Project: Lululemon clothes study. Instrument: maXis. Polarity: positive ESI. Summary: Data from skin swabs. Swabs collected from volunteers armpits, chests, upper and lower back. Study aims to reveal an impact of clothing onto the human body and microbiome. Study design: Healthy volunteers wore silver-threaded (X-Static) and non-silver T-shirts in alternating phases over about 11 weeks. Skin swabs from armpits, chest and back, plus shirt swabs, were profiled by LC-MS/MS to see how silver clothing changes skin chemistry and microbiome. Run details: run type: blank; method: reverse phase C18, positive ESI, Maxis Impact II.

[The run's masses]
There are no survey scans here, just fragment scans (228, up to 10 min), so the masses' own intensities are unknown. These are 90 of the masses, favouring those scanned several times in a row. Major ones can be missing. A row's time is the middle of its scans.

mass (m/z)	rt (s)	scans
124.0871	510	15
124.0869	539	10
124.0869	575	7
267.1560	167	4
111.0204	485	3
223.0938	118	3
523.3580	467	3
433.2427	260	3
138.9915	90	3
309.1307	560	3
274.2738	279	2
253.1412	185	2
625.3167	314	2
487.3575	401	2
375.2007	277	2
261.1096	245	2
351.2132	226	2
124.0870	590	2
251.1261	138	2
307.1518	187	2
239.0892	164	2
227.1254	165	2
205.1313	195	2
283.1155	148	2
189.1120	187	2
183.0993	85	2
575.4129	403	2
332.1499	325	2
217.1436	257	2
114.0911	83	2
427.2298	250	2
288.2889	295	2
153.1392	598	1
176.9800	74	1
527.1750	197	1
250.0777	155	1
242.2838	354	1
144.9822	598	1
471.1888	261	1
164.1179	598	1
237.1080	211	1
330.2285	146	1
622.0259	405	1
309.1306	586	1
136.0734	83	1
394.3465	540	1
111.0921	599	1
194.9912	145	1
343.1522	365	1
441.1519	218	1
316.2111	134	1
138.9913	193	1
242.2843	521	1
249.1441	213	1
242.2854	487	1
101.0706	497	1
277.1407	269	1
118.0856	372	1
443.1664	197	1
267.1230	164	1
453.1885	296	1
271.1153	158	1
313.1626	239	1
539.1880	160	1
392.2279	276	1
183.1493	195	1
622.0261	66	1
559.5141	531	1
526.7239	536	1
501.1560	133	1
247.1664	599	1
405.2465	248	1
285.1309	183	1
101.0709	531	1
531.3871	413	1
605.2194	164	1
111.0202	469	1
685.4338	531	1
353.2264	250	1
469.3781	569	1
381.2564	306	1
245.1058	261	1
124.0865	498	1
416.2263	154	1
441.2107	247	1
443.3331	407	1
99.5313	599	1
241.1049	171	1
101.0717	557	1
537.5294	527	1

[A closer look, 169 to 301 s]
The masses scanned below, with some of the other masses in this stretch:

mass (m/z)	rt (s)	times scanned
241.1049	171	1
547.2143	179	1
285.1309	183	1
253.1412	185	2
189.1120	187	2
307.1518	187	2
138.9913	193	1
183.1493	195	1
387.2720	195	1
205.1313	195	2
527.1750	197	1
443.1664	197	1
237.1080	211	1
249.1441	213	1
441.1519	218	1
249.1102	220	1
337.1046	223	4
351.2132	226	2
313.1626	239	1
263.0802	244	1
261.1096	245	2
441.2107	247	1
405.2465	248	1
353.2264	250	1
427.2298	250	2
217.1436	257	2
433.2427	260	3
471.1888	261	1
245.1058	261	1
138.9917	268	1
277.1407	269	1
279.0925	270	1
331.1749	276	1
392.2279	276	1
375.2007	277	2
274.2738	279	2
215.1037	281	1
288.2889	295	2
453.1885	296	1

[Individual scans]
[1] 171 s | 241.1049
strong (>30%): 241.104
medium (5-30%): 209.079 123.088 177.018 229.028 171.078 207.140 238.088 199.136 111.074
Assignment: Best ion formula, uncertain: C10H18NaO5+. Another ion of the same compound would help confirm this.

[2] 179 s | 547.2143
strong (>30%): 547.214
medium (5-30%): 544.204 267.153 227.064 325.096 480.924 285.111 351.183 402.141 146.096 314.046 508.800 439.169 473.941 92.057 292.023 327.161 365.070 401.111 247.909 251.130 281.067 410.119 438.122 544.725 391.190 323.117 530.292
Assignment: Best ion formula, uncertain: C26H36NaO11+. Another ion of the same compound would help confirm this.

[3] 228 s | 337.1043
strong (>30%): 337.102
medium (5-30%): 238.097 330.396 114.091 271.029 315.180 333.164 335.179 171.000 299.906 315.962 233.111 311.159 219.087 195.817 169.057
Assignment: Best ion formula, uncertain: C18H18NaO5+. Another ion of the same compound would help confirm this.

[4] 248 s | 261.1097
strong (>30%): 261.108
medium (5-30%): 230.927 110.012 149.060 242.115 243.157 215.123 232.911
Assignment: Best ion formula, uncertain: C13H18NaO4+. Another ion of the same compound would help confirm this.

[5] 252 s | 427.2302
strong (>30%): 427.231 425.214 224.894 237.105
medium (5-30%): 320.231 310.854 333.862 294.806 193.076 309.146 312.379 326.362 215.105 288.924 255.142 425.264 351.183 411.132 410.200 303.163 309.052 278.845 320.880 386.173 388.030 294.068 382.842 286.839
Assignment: The ion is C20H36NaO8+. Another ion of the same compound would help confirm this. Some main peaks are unassigned, so the spectrum may be mixed.

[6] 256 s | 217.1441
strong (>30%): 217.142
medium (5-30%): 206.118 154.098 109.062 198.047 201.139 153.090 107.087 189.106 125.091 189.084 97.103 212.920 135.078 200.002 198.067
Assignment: The ion is C11H21O4+. This scan alone may not settle the call.

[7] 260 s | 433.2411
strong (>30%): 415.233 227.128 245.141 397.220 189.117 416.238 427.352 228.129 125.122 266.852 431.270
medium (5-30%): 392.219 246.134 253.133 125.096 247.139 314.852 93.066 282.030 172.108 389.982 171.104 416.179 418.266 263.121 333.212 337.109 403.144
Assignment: Best ion formula, uncertain: C21H37O9+.

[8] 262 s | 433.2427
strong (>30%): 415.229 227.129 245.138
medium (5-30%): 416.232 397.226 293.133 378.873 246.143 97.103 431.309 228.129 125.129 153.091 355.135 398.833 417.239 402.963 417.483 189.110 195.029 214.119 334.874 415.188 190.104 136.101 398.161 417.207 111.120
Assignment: Best ion formula, uncertain: C21H37O9+.

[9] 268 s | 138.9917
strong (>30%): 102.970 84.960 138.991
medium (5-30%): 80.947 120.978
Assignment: Reads as inorganic or metal-containing ion. Estimated probability 0.80.

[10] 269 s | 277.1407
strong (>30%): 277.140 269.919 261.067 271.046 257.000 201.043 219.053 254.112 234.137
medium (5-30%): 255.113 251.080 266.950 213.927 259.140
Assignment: The ion is C14H22NaO4+. Another ion of the same compound would help confirm this. Some main peaks are unassigned, so the spectrum may be mixed.

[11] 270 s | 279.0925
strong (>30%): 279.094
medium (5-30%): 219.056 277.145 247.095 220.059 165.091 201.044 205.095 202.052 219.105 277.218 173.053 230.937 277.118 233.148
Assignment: Best ion formula, uncertain: C18H16OP+. Some main peaks are unassigned, so the spectrum may be mixed.

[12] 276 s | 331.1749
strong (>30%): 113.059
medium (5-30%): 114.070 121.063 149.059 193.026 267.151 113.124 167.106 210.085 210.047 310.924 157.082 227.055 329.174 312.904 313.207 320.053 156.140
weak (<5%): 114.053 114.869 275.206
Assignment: Tentatively Tetraethylene glycol dimethacrylate, C=C(C)C(=O)OCCOCCOCCOCCOC(=O)C(=C)C (C16H26O7, [M+H]+). Estimated probability 0.56.
Peak assignments: 113.059 = C6H9O2+; 121.063 = C8H9O+; 149.059 = C9H9O2+; 167.106 = C10H15O2+
Chance of each structure for C16H26O7 [M+H]+: Tetraethylene glycol dimethacrylate, C=C(C)C(=O)OCCOCCOCCOCCOC(=O)C(=C)C (0.56); none of these (0.44)

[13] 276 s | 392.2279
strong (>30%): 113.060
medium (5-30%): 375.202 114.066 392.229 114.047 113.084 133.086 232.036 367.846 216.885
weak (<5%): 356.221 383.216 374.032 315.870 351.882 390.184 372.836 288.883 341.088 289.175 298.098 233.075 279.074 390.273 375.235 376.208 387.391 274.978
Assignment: Mass differences fit NH3 to 375.202. Candidate ion formulas, none certain: C18H34NO8+, score 0.43. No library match.

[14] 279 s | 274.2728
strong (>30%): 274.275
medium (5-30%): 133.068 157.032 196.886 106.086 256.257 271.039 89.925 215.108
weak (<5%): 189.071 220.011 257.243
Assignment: Best ion formula, uncertain: C16H36NO2+. This scan alone may not settle the call.

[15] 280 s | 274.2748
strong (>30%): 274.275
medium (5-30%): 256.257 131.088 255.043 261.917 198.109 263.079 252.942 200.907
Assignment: Best ion formula, uncertain: C16H36NO2+. This scan alone may not settle the call.

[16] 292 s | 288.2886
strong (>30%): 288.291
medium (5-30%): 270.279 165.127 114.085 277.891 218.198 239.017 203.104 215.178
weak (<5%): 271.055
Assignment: Best ion formula, uncertain: C17H38NO2+. This scan alone may not settle the call.

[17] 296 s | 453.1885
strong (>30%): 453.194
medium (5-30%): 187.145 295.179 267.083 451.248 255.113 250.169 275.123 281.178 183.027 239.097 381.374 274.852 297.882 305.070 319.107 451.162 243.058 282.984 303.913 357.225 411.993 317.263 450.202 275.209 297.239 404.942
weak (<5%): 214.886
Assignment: The ion is C24H30NaO7+. Another ion of the same compound would help confirm this.

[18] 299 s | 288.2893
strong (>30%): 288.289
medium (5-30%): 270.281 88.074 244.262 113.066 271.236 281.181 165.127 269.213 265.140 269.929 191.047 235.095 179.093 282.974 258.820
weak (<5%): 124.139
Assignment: Best ion formula, uncertain: C17H38NO2+.

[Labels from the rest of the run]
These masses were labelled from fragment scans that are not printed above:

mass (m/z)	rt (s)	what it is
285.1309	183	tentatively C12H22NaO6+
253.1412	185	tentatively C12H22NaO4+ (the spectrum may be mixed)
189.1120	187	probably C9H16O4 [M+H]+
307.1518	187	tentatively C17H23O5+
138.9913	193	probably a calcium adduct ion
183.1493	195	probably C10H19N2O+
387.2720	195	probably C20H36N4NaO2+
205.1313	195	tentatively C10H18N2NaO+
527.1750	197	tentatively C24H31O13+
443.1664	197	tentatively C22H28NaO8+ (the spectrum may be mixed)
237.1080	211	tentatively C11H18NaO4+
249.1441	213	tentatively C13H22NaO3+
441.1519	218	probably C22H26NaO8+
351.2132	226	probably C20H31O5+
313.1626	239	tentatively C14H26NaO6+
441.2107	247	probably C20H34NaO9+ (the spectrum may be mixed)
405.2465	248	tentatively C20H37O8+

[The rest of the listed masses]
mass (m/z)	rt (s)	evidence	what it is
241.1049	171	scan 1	tentatively C10H18NaO5+
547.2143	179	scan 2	tentatively C26H36NaO11+
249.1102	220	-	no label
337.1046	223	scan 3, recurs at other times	tentatively C18H18NaO5+ (perhaps background, or a peak's tail)
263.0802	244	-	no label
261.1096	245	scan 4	tentatively C13H18NaO4+
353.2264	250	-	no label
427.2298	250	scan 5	probably C20H36NaO8+ (the spectrum may be mixed)
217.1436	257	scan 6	probably C11H21O4+
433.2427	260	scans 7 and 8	tentatively C21H37O9+
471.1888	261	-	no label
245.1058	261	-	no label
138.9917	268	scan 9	probably an inorganic or metal-containing ion
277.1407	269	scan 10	probably C14H22NaO4+ (the spectrum may be mixed)
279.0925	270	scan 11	tentatively C18H16OP+ (the spectrum may be mixed)
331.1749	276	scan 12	tentatively Tetraethylene glycol dimethacrylate, C16H26O7 [M+H]+, usually a lab contaminant
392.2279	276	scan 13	no label
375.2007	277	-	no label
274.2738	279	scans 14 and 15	tentatively C16H36NO2+
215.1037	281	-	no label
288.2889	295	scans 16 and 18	tentatively C17H38NO2+
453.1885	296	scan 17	probably C24H30NaO7+